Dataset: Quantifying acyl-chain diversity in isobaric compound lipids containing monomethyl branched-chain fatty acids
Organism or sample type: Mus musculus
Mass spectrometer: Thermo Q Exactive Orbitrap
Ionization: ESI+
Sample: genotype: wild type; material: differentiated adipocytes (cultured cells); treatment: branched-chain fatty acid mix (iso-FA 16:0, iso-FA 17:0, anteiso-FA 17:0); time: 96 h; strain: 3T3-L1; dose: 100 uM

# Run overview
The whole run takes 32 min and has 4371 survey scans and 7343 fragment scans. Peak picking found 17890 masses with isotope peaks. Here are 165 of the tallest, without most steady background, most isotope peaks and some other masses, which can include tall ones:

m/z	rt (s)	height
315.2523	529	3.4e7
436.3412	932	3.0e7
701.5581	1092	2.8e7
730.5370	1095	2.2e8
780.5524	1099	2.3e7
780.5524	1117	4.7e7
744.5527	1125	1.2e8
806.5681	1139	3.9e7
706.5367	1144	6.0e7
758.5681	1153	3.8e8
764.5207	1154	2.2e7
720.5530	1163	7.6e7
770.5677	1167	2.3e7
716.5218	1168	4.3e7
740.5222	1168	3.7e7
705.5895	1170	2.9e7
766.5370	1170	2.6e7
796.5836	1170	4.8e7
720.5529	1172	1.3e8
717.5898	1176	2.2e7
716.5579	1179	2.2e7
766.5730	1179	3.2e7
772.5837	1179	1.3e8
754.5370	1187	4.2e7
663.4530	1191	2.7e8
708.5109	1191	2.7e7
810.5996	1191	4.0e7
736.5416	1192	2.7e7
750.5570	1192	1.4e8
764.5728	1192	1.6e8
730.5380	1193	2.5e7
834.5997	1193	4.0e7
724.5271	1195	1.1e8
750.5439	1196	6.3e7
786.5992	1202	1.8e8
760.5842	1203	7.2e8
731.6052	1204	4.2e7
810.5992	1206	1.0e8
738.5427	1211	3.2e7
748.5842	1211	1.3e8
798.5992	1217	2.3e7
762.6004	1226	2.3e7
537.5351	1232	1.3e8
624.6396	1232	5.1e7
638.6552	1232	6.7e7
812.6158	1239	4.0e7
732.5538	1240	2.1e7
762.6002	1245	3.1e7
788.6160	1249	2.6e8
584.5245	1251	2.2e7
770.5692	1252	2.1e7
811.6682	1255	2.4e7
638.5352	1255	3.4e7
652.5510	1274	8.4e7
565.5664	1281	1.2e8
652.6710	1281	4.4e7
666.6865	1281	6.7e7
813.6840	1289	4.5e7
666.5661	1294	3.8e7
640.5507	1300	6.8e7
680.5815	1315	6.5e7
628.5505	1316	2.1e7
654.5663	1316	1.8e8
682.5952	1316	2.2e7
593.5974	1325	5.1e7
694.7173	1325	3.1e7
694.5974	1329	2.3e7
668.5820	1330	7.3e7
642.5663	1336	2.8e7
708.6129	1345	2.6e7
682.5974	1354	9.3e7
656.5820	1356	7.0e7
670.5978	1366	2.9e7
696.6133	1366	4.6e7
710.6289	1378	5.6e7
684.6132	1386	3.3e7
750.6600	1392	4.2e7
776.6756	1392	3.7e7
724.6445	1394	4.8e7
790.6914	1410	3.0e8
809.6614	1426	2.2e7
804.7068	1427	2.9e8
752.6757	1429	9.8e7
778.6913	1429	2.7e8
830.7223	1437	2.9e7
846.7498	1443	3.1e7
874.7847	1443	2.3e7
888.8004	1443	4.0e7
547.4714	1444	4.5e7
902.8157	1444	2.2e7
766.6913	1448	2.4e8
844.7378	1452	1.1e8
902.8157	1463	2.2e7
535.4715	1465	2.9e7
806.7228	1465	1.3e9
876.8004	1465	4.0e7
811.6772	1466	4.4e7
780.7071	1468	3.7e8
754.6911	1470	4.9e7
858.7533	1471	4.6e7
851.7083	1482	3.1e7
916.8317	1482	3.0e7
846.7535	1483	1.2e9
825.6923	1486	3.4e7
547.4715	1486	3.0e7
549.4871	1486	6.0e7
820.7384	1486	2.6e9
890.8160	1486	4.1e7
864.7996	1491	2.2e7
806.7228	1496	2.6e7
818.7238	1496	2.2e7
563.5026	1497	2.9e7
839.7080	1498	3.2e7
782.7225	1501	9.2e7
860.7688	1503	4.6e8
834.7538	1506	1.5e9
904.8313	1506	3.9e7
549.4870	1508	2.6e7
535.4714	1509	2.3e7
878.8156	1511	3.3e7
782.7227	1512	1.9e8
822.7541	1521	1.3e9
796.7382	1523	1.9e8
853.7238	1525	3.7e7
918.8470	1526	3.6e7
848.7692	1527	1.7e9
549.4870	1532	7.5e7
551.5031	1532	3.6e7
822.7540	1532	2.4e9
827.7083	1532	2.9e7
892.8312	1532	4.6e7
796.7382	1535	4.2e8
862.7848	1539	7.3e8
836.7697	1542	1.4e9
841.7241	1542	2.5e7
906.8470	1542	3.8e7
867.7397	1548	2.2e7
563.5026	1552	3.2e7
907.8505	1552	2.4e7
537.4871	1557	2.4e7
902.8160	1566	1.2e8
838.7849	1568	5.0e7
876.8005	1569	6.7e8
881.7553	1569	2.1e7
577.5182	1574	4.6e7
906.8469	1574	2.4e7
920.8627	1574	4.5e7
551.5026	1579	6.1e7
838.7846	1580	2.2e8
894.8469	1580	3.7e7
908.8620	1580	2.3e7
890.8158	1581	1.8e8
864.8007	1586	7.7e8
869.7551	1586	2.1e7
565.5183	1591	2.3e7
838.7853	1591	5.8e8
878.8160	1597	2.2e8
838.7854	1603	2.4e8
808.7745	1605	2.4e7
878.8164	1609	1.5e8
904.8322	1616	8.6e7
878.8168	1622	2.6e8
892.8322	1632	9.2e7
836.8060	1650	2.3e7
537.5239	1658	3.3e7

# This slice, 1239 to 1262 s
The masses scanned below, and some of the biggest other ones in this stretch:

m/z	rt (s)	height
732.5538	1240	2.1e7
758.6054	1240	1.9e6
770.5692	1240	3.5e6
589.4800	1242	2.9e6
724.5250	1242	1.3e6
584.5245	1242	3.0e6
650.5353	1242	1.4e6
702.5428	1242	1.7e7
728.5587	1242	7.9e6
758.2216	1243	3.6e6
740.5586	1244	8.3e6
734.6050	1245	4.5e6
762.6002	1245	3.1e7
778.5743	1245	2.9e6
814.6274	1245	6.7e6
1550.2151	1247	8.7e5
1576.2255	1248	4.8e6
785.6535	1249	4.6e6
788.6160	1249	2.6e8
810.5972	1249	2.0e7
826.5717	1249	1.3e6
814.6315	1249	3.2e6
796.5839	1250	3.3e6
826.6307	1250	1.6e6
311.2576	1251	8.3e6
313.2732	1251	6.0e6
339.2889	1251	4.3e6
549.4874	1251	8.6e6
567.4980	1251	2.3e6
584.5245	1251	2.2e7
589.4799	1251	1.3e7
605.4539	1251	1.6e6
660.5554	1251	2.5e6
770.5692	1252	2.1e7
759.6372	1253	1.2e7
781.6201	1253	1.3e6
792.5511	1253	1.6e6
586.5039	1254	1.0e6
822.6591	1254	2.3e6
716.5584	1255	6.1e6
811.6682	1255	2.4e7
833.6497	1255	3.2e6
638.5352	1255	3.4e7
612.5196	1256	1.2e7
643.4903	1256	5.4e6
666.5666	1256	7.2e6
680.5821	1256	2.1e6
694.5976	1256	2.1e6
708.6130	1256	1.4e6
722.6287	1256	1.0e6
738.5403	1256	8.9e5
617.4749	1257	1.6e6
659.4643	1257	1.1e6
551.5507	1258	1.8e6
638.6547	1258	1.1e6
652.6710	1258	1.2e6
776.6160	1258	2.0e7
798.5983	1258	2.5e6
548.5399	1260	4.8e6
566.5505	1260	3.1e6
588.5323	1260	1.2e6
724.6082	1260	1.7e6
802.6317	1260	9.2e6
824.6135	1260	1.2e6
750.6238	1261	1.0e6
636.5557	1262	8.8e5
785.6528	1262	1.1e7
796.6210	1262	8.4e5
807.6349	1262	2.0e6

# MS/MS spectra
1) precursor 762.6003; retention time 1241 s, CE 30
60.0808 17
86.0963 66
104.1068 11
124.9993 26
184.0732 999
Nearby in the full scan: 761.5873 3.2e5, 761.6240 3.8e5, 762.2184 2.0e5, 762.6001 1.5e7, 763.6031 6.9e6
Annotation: Level 3: PC 34:0 | C42H84NO8P | [M+H]+.
Fragment ions: m/z 86.0963 C5H12N+; m/z 184.0732 C5H15NO4P+

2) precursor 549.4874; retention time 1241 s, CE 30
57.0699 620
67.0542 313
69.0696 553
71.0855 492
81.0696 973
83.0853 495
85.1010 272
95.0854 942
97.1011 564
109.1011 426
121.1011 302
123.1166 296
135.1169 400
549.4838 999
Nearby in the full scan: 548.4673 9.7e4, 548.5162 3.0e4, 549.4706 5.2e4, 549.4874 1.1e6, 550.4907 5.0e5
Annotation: Composition C35H65O4+; not identified further. (p = 0.99).
Fragment ions: m/z 57.0699 C4H9+; m/z 67.0542 C5H7+; m/z 69.0696 C5H9+; m/z 71.0855 C5H11+; m/z 81.0696 C6H9+; m/z 83.0853 C6H11+; m/z 85.1010 C6H13+; m/z 95.0854 C7H11+; m/z 97.1011 C7H13+; m/z 109.1011 C8H13+; m/z 121.1011 C9H13+; m/z 123.1166 C9H15+; m/z 135.1169 C10H15+; m/z 549.4838 precursor

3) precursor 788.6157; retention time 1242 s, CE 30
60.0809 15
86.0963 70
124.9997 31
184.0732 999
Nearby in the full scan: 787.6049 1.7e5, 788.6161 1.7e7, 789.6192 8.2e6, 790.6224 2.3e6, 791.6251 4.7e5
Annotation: [M+H]+ of PC 36:1, C44H86NO8P. (p = 0.96).
Fragment ions: m/z 86.0963 C5H12N+; m/z 184.0732 C5H15NO4P+

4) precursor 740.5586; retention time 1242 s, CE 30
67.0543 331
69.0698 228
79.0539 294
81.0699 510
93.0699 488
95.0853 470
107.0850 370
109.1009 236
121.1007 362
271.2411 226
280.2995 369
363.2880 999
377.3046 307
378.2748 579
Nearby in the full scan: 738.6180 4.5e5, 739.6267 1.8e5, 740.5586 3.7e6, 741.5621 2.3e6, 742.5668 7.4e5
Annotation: Composition C42H79NO7P+; not identified further. (p = 0.93).
Fragment ions: m/z 67.0543 C5H7+; m/z 69.0698 C5H9+; m/z 79.0539 C6H7+; m/z 81.0699 C6H9+; m/z 93.0699 C7H9+; m/z 95.0853 C7H11+; m/z 107.0850 C8H11+; m/z 109.1009 C8H13+; m/z 121.1007 C9H13+; m/z 271.2411 C20H31+; m/z 280.2995 C19H38N+; m/z 363.2880 C23H39O3+; m/z 377.3046 C24H41O3+; m/z 378.2748 C19H41NO4P+

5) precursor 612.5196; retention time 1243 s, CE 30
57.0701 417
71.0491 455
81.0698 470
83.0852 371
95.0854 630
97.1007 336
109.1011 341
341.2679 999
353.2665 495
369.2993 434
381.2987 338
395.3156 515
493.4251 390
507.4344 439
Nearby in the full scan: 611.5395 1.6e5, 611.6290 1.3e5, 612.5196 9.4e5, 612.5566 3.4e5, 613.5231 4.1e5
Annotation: Best ion formula, uncertain: C36H70NO6+. (p = 0.63).
Fragment ions: m/z 57.0701 C4H9+; m/z 71.0491 C4H7O+; m/z 81.0698 C6H9+; m/z 83.0852 C6H11+; m/z 95.0854 C7H11+; m/z 97.1007 C7H13+; m/z 109.1011 C8H13+; m/z 341.2679 C20H37O4+; m/z 353.2665 C21H37O4+; m/z 369.2993 C22H41O4+; m/z 381.2987 C23H41O4+; m/z 395.3156 C24H43O4+; m/z 493.4251 C31H57O4+

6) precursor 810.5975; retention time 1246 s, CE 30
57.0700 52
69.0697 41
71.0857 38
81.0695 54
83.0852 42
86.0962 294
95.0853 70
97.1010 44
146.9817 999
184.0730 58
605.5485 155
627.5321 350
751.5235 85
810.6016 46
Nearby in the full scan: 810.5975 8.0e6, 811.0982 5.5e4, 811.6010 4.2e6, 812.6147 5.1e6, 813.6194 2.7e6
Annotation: Appears at about the same time as scan 3, and the two masses fit one molecule, C44H86NO8P, as [M+H]+ there and [M+Na]+ here. Without that clue: Best ion formula, uncertain: C46H85NO8P+. A better scan would help confirm this. Much of the strong signal is not assigned to this ion.

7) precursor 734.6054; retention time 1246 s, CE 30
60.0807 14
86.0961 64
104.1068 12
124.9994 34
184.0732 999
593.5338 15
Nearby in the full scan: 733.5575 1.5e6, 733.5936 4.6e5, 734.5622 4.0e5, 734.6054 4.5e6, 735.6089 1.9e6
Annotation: [M+H]+ of PC O-33:0, C41H84NO7P (rule-based lipid annotation).
Fragment ions: m/z 86.0961 C5H12N+; m/z 184.0732 C5H15NO4P+

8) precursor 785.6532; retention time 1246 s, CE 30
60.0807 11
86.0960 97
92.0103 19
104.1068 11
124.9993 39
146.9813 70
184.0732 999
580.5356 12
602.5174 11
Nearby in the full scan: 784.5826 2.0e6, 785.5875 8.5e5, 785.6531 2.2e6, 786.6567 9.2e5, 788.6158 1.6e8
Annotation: [M+H]+ of SM 40:2;O2, C45H89N2O6P. (p = 0.97).
Fragment ions: m/z 86.0960 C5H12N+; m/z 184.0732 C5H15NO4P+

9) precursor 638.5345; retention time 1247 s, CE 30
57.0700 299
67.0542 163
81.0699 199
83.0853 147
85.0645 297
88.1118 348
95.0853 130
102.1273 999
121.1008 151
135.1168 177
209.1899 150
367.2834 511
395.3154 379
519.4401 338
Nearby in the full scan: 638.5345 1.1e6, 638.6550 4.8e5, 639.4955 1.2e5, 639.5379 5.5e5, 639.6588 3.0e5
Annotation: Composition C38H72NO6+; not identified further. (p = 0.98).
Fragment ions: m/z 57.0700 C4H9+; m/z 67.0542 C5H7+; m/z 81.0699 C6H9+; m/z 83.0853 C6H11+; m/z 85.0645 C5H9O+; m/z 95.0853 C7H11+; m/z 121.1008 C9H13+; m/z 135.1168 C10H15+; m/z 209.1899 C14H25O+; m/z 367.2834 C22H39O4+; m/z 395.3154 C24H43O4+; m/z 519.4401 C33H59O4+

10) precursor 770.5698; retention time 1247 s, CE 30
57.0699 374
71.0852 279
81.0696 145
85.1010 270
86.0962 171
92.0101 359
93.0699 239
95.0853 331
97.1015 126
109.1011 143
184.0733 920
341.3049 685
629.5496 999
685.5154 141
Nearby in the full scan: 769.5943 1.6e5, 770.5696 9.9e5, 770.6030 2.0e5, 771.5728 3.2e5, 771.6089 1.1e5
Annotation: Composition C43H81NO8P+; not identified further. (p = 1.00). Likely class: Glycerophospholipids.
Fragment ions: m/z 57.0699 C4H9+; m/z 71.0852 C5H11+; m/z 81.0696 C6H9+; m/z 85.1010 C6H13+; m/z 86.0962 C5H12N+; m/z 93.0699 C7H9+; m/z 95.0853 C7H11+; m/z 97.1015 C7H13+; m/z 109.1011 C8H13+; m/z 184.0733 C5H15NO4P+; m/z 341.3049 C21H41O3+; m/z 629.5496 C41H73O4+; m/z 685.5154 C39H74O7P+ loss of C4H7NO

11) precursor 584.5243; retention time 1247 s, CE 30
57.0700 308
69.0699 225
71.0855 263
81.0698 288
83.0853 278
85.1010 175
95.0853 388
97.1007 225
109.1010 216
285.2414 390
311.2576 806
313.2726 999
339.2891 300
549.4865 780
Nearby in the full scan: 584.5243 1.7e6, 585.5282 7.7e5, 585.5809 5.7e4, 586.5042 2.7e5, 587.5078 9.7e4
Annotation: diacylglycerol; DG 32:1; C35H66O5; [M+NH4]+.
Fragment ions: m/z 57.0700 C4H9+; m/z 69.0699 C5H9+; m/z 71.0855 C5H11+; m/z 81.0698 C6H9+; m/z 83.0853 C6H11+; m/z 85.1010 C6H13+; m/z 95.0853 C7H11+; m/z 97.1007 C7H13+; m/z 109.1010 C8H13+; m/z 285.2414 C17H33O3+; m/z 311.2576 C19H35O3+; m/z 313.2726 C19H37O3+; m/z 339.2891 C21H39O3+; m/z 549.4865 C35H65O4+ loss of H2O + NH3

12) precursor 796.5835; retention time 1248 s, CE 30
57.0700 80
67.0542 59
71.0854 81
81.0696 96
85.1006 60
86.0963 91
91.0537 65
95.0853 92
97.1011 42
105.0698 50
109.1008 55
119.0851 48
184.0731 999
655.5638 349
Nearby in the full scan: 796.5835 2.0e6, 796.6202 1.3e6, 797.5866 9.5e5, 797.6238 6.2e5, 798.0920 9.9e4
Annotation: Composition C45H83NO8P+; not identified further. (p = 0.99). Likely class: Glycerophospholipids.
Fragment ions: m/z 57.0700 C4H9+; m/z 67.0542 C5H7+; m/z 71.0854 C5H11+; m/z 81.0696 C6H9+; m/z 85.1006 C6H13+; m/z 86.0963 C5H12N+; m/z 91.0537 C7H7+; m/z 95.0853 C7H11+; m/z 97.1011 C7H13+; m/z 105.0698 C8H9+; m/z 109.1008 C8H13+; m/z 119.0851 C9H11+; m/z 184.0731 C5H15NO4P+; m/z 655.5638 C43H75O4+

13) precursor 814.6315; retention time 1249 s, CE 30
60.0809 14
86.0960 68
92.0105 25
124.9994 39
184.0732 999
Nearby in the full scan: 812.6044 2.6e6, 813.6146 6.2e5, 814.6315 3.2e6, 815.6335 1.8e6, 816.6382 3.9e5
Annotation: Level 3: PC 38:2 | C46H88NO8P | [M+H]+.
Fragment ions: m/z 86.0960 C5H12N+; m/z 184.0732 C5H15NO4P+

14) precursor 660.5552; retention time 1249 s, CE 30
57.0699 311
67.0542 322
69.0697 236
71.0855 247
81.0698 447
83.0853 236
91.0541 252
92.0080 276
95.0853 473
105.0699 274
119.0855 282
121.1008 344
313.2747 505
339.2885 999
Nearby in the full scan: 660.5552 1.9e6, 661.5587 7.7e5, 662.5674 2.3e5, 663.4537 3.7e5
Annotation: Composition C41H74NO5+; not identified further. (p = 1.00).
Fragment ions: m/z 57.0699 C4H9+; m/z 67.0542 C5H7+; m/z 69.0697 C5H9+; m/z 71.0855 C5H11+; m/z 81.0698 C6H9+; m/z 83.0853 C6H11+; m/z 91.0541 C7H7+; m/z 95.0853 C7H11+; m/z 105.0699 C8H9+; m/z 119.0855 C9H11+; m/z 121.1008 C9H13+; m/z 313.2747 C22H35N+•; m/z 339.2885 C21H39O3+

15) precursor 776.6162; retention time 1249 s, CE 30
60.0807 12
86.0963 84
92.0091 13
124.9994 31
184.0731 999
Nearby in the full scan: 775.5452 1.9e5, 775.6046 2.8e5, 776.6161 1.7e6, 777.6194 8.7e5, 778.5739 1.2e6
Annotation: PC 35:0, C43H86NO8P, [M+H]+; phosphatidylcholine by its class-specific fragments.
Fragment ions: m/z 86.0963 C5H12N+; m/z 184.0731 C5H15NO4P+

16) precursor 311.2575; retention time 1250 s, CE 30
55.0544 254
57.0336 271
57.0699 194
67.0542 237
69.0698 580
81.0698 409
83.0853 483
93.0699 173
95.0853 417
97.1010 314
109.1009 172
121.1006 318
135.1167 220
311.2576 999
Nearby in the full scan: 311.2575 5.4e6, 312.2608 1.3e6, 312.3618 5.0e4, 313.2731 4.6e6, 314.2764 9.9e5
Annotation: Elutes with scan 11, which has this ion among its fragments, so it may be a piece broken off in the ion source. Going by this scan only: Composition C19H35O3+; not identified further. May be an in-source fragment. (p = 1.00).
Fragment ions: m/z 55.0544 C4H7+; m/z 57.0336 C3H5O+; m/z 57.0699 C4H9+; m/z 67.0542 C5H7+; m/z 69.0698 C5H9+; m/z 81.0698 C6H9+; m/z 83.0853 C6H11+; m/z 93.0699 C7H9+; m/z 95.0853 C7H11+; m/z 97.1010 C7H13+; m/z 109.1009 C8H13+; m/z 121.1006 C9H13+; m/z 135.1167 C10H15+; m/z 311.2576 precursor

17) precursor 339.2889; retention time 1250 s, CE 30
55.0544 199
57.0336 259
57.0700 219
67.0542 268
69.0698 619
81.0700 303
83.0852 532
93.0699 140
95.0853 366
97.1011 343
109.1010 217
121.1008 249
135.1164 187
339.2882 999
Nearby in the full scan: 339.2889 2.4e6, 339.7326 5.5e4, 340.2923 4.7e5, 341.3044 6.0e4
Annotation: Comes out with scan 11, which has this ion among its fragments, so it may be a piece formed before the scan. From this scan alone: Composition C21H39O3+; not identified further. (p = 1.00). Likely class: Glycerolipids. May be an in-source fragment.
Fragment ions: m/z 55.0544 C4H7+; m/z 57.0336 C3H5O+; m/z 57.0700 C4H9+; m/z 67.0542 C5H7+; m/z 69.0698 C5H9+; m/z 81.0700 C6H9+; m/z 83.0852 C6H11+; m/z 93.0699 C7H9+; m/z 95.0853 C7H11+; m/z 97.1011 C7H13+; m/z 109.1010 C8H13+; m/z 121.1008 C9H13+; m/z 135.1164 C10H15+; m/z 339.2882 precursor

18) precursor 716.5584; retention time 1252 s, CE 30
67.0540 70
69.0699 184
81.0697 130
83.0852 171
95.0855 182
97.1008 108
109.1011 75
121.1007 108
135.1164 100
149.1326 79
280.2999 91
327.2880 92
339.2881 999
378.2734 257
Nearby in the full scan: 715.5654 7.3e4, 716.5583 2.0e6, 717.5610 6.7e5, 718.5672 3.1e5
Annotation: Composition C40H79NO7P+; not identified further. (p = 0.99).
Fragment ions: m/z 67.0540 C5H7+; m/z 69.0699 C5H9+; m/z 81.0697 C6H9+; m/z 83.0852 C6H11+; m/z 95.0855 C7H11+; m/z 97.1008 C7H13+; m/z 109.1011 C8H13+; m/z 121.1007 C9H13+; m/z 135.1164 C10H15+; m/z 149.1326 C11H17+; m/z 280.2999 C19H38N+; m/z 327.2880 C20H39O3+; m/z 339.2881 C21H39O3+

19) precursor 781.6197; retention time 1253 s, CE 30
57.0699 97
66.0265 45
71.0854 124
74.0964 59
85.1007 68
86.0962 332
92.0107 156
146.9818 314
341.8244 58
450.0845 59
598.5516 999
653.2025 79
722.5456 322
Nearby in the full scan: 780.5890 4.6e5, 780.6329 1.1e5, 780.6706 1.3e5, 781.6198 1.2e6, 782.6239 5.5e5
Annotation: C43H87N2NaO6P+; most likely C43H87N2O6P as [M+Na]+. No structure assigned. (p = 0.94). Likely class: Sphingolipids.
Fragment ions: m/z 57.0699 C4H9+; m/z 71.0854 C5H11+; m/z 74.0964 C4H12N+; m/z 85.1007 C6H13+; m/z 86.0962 C5H12N+; m/z 92.0107 C3H3NNaO+; m/z 146.9818 C2H5NaO4P+; m/z 598.5516 C38H73NNaO2+; m/z 722.5456 C40H78NNaO6P+ loss of C3H9N

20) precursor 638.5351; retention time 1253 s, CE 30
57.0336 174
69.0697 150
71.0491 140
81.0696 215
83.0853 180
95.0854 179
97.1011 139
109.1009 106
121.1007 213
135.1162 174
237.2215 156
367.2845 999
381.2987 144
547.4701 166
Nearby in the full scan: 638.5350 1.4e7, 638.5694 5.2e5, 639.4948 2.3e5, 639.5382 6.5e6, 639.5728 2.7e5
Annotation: Composition C38H72NO6+; not identified further. (p = 0.93).
Fragment ions: m/z 57.0336 C3H5O+; m/z 69.0697 C5H9+; m/z 71.0491 C4H7O+; m/z 81.0696 C6H9+; m/z 83.0853 C6H11+; m/z 95.0854 C7H11+; m/z 97.1011 C7H13+; m/z 109.1009 C8H13+; m/z 121.1007 C9H13+; m/z 135.1162 C10H15+; m/z 237.2215 C16H29O+; m/z 367.2845 C22H39O4+; m/z 381.2987 C23H41O4+; m/z 547.4701 C35H63O4+ loss of C3H9NO2

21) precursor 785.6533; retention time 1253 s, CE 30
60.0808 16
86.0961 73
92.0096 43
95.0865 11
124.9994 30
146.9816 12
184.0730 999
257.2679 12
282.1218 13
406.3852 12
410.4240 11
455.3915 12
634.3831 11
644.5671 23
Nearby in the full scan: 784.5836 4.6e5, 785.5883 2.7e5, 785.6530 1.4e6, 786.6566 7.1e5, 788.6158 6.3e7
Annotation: [M+H]+ of SM 40:2;O2, C45H89N2O6P (rule-based lipid annotation).
Fragment ions: m/z 86.0961 C5H12N+; m/z 184.0730 C5H15NO4P+

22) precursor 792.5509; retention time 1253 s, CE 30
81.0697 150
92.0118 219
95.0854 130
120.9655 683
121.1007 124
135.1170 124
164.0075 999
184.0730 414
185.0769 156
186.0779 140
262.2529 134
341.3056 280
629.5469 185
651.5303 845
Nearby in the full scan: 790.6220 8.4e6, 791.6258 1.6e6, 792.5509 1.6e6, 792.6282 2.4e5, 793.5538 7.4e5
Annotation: Composition C43H80NNaO8P+; not identified further. (p = 0.91). Likely class: Glycerophospholipids.
Fragment ions: m/z 81.0697 C6H9+; m/z 95.0854 C7H11+; m/z 121.1007 C9H13+; m/z 135.1170 C10H15+; m/z 164.0075 C2H8NNaO4P+; m/z 262.2529 C18H32N+; m/z 651.5303 C41H72NaO4+

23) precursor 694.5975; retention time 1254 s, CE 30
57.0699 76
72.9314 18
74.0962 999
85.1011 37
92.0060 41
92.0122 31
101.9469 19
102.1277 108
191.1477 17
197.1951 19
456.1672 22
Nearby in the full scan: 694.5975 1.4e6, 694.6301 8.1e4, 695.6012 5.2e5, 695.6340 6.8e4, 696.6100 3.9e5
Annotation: Candidate ion formulas, none certain: C42H80NO6+ 0.83. Small ions: 102.1277 C6H16N+, 74.0962 C4H12N+, 57.0699 C4H9+.

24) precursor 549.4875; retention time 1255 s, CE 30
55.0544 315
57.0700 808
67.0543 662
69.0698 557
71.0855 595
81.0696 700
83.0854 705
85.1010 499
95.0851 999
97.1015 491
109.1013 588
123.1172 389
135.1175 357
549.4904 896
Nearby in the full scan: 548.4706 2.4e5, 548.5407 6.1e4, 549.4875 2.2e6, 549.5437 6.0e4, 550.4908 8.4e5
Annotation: Small ions: 109.1013 C8H13+, 97.1015 C7H13+, 95.0851 C7H11+, 85.1010 C6H13+, 83.0854 C6H11+, 81.0696 C6H9+, 71.0855 C5H11+, 69.0698 C5H9+, 67.0543 C5H7+, 57.0700 C4H9+, 55.0544 C4H7+.

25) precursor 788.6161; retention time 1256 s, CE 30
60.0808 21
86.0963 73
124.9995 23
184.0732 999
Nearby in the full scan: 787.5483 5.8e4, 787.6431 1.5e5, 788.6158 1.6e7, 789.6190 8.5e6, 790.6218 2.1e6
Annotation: [M+H]+ of PC 36:1, C44H86NO8P. (p = 0.96).
Fragment ions: m/z 86.0963 C5H12N+; m/z 184.0732 C5H15NO4P+

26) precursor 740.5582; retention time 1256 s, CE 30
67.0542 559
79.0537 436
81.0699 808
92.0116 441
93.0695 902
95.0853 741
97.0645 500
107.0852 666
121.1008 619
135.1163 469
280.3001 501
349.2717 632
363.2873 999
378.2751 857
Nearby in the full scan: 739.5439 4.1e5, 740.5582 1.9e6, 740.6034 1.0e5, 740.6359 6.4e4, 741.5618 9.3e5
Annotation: C42H79NO7P+; most likely C42H78NO7P as [M+H]+. No structure assigned. (p = 0.94). Likely class: Glycerophospholipids.
Fragment ions: m/z 67.0542 C5H7+; m/z 79.0537 C6H7+; m/z 81.0699 C6H9+; m/z 93.0695 C7H9+; m/z 95.0853 C7H11+; m/z 97.0645 C6H9O+; m/z 107.0852 C8H11+; m/z 121.1008 C9H13+; m/z 135.1163 C10H15+; m/z 280.3001 C19H38N+; m/z 349.2717 C22H37O3+; m/z 363.2873 C23H39O3+; m/z 378.2751 C19H41NO4P+

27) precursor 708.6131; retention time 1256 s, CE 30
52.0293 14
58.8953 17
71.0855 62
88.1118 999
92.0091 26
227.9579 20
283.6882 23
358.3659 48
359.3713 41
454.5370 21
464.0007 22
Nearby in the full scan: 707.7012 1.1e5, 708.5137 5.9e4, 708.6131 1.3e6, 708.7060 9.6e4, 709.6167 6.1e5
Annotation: Candidate ion formulas, none certain: C43H82NO6+ 0.87. Under C43H82NO6+: fragments: 358.3659 C22H48NO2+, 71.0855 C5H11+.

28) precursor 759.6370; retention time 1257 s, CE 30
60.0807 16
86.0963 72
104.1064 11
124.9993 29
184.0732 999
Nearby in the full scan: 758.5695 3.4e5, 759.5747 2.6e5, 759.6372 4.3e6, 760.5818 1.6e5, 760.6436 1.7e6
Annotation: Elutes with scan 19, and the two masses fit one molecule, C43H87N2O6P, as [M+Na]+ there and [M+H]+ here. Level 3: SM 38:1;O2 | C43H87N2O6P | [M+H]+.
Fragment ions: m/z 86.0963 C5H12N+; m/z 184.0732 C5H15NO4P+

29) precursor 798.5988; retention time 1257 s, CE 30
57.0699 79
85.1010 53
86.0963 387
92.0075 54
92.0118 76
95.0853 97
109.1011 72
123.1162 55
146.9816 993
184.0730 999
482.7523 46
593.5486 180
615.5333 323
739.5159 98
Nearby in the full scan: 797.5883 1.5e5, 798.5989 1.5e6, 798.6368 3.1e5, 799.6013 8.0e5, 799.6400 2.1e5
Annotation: Elutes with scan 15, and the two masses fit one molecule, C43H86NO8P, as [M+H]+ there and [M+Na]+ here. The ion is then C43H86NNaO8P+.
Fragment ions: m/z 57.0699 C4H9+; m/z 85.1010 C6H13+; m/z 86.0963 C5H12N+; m/z 95.0853 C7H11+; m/z 109.1011 C8H13+; m/z 123.1162 C9H15+; m/z 146.9816 C2H5NaO4P+; m/z 593.5486 C38H73O4+; m/z 615.5333 C40H71O4+

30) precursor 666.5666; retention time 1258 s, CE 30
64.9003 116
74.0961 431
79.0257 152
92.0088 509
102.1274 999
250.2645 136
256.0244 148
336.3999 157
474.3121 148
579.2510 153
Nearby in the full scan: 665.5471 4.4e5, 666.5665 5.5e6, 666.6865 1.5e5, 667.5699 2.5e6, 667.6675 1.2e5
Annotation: Small ions: 102.1274 C6H16N+, 74.0961 C4H12N+.

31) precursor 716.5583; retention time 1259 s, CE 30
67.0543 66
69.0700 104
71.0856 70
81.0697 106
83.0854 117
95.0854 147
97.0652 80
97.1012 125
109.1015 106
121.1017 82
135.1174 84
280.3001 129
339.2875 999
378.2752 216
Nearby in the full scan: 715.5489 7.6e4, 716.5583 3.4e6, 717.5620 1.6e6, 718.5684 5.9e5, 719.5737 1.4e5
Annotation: Composition C40H79NO7P+; not identified further. (p = 1.00).
Fragment ions: m/z 67.0543 C5H7+; m/z 69.0700 C5H9+; m/z 71.0856 C5H11+; m/z 81.0697 C6H9+; m/z 83.0854 C6H11+; m/z 95.0854 C7H11+; m/z 97.0652 C6H9O+; m/z 97.1012 C7H13+; m/z 109.1015 C8H13+; m/z 121.1017 C9H13+; m/z 135.1174 C10H15+; m/z 280.3001 C19H38N+; m/z 339.2875 C21H39O3+; m/z 378.2752 C19H41NO4P+

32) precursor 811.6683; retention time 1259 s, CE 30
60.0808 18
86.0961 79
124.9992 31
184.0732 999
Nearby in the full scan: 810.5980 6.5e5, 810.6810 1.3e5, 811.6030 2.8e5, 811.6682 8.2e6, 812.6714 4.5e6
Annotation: Likely the lipid SM 42:3;O2 (C47H91N2O6P, [M+H]+). (p = 0.77).
Fragment ions: m/z 86.0961 C5H12N+; m/z 184.0732 C5H15NO4P+

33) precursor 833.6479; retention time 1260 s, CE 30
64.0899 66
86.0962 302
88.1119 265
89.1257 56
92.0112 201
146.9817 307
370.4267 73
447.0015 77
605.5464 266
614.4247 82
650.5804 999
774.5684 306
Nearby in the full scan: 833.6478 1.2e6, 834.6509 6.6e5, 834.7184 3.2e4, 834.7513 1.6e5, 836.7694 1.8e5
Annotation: Appears at about the same time as scan 32, and together they fit one molecule, C47H91N2O6P, as [M+H]+ there and [M+Na]+ here. So this ion is probably C47H91N2NaO6P+.

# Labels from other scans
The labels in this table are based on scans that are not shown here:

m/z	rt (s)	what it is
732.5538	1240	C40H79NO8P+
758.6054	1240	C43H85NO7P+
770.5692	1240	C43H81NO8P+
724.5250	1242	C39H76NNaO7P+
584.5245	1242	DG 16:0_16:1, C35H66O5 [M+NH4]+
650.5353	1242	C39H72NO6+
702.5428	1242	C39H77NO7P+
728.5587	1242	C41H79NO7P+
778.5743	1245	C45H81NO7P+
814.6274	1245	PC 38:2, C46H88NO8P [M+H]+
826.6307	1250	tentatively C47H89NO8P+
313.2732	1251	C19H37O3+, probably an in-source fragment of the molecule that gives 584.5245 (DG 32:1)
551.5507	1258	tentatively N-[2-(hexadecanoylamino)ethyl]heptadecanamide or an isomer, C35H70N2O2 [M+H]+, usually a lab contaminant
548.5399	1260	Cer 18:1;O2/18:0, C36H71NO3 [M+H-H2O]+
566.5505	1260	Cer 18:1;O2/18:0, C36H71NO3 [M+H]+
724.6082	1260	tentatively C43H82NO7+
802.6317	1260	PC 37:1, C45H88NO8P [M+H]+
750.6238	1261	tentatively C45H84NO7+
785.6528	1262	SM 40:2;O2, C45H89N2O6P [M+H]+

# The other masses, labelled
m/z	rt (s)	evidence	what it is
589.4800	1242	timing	probably [M+Na]+ of the molecule that gives 584.5245 (DG 16:0_16:1)
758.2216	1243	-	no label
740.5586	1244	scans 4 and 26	probably C42H78NO7P [M+H]+
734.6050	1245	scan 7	PC O-33:0, C41H84NO7P [M+H]+
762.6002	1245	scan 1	PC 34:0, C42H84NO8P [M+H]+
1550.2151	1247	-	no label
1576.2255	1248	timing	probably [2M+H]+ of the molecule that gives 788.6160 (PC 36:1)
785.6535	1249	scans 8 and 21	SM 40:2;O2, C45H89N2O6P [M+H]+
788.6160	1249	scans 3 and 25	PC 36:1, C44H86NO8P [M+H]+
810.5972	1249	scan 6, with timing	tentatively C46H85NO8P+ (the spectrum may be mixed), though it may just be [M+Na]+ of the molecule that gives 788.6160 (PC 36:1)
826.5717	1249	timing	probably [M+K]+ of the molecule that gives 788.6160 (PC 36:1)
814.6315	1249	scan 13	PC 38:2, C46H88NO8P [M+H]+
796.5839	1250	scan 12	C45H83NO8P+
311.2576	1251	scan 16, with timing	C19H35O3+, probably an in-source fragment of the molecule that gives 584.5245 (DG 32:1)
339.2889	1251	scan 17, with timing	C21H39O3+, probably an in-source fragment of the molecule that gives 584.5245 (DG 32:1)
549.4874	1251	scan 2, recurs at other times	C35H65O4+ (perhaps background, or a peak's tail)
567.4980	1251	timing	probably [M+H]+ of the molecule that gives 584.5245 (DG 32:1)
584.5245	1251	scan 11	DG 32:1, C35H66O5 [M+NH4]+
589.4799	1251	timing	probably [M+Na]+ of the molecule that gives 584.5245 (DG 32:1)
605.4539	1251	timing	probably [M+K]+ of the molecule that gives 584.5245 (DG 32:1)
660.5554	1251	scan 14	C41H74NO5+
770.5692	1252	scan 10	C43H81NO8P+
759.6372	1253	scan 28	SM 38:1;O2, C43H87N2O6P [M+H]+
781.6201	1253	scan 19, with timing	probably [M+Na]+ of the molecule that gives 759.6372 (SM 38:1;O2)
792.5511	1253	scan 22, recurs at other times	C43H80NNaO8P+ (perhaps background, or a peak's tail)
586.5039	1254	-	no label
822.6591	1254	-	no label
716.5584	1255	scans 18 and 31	C40H79NO7P+
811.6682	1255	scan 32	likely SM 42:3;O2, C47H91N2O6P [M+H]+
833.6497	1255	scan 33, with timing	probably [M+Na]+ of the molecule that gives 811.6682 (likely SM 42:3;O2)
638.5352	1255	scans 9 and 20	C38H72NO6+, which with 643.4903 and 659.4643 fits [M+NH4]+ of C38H68O6
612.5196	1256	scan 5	tentatively C36H70NO6+
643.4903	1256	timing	probably [M+Na]+ of the molecule that gives 638.5352 (C38H68O6)
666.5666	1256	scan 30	no label
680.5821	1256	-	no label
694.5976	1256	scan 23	no label
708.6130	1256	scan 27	no label
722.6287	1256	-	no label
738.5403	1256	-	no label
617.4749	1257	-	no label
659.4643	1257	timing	probably [M+K]+ of the molecule that gives 638.5352 (C38H68O6)
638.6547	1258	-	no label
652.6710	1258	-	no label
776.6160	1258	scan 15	PC 35:0, C43H86NO8P [M+H]+
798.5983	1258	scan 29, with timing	probably [M+Na]+ of the molecule that gives 776.6160 (PC 35:0)
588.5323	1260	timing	probably [M+Na]+ of the molecule that gives 566.5505 (Cer 18:1;O2/18:0)
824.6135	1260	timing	probably [M+Na]+ of the molecule that gives 802.6317 (PC 37:1)
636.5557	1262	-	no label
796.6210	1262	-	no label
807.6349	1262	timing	probably [M+Na]+ of the molecule that gives 785.6528 (SM 40:2;O2)

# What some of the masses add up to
- At 1242 s, 2 masses probably come from one molecule, DG 16:0_16:1 (C35H66O5): 584.5245 [M+NH4]+ and 589.4800 [M+Na]+.
- At 1249 s, 3 masses probably come from one molecule, PC 36:1 (C44H86NO8P): 788.6160 [M+H]+, 826.5717 [M+K]+ and 1576.2255 [2M+H]+.
- At 1251 s, 7 masses probably come from one molecule, DG 32:1 (C35H66O5): 584.5245 [M+NH4]+, 567.4980 [M+H]+, 589.4799 [M+Na]+, 605.4539 [M+K]+, 311.2576 fragment, 313.2732 fragment and 339.2889 fragment.
- At 1253 s, 2 masses probably come from one molecule, SM 38:1;O2 (C43H87N2O6P): 759.6372 [M+H]+ and 781.6201 [M+Na]+.
- At 1255 s, 2 masses probably come from one molecule, likely SM 42:3;O2 (C47H91N2O6P): 811.6682 [M+H]+ and 833.6497 [M+Na]+.
- At 1255 s, 3 masses probably come from one molecule, C38H68O6: 638.5352 [M+NH4]+, 643.4903 [M+Na]+ and 659.4643 [M+K]+.
- At 1258 s, 2 masses probably come from one molecule, PC 35:0 (C43H86NO8P): 776.6160 [M+H]+ and 798.5983 [M+Na]+.
- At 1260 s, 2 masses probably come from one molecule, PC 37:1 (C45H88NO8P): 802.6317 [M+H]+ and 824.6135 [M+Na]+.
- At 1260 s, 2 masses probably come from one molecule, Cer 18:1;O2/18:0 (C36H71NO3): 566.5505 [M+H]+ and 588.5323 [M+Na]+.
- At 1262 s, 2 masses probably come from one molecule, SM 40:2;O2 (C45H89N2O6P): 785.6528 [M+H]+ and 807.6349 [M+Na]+.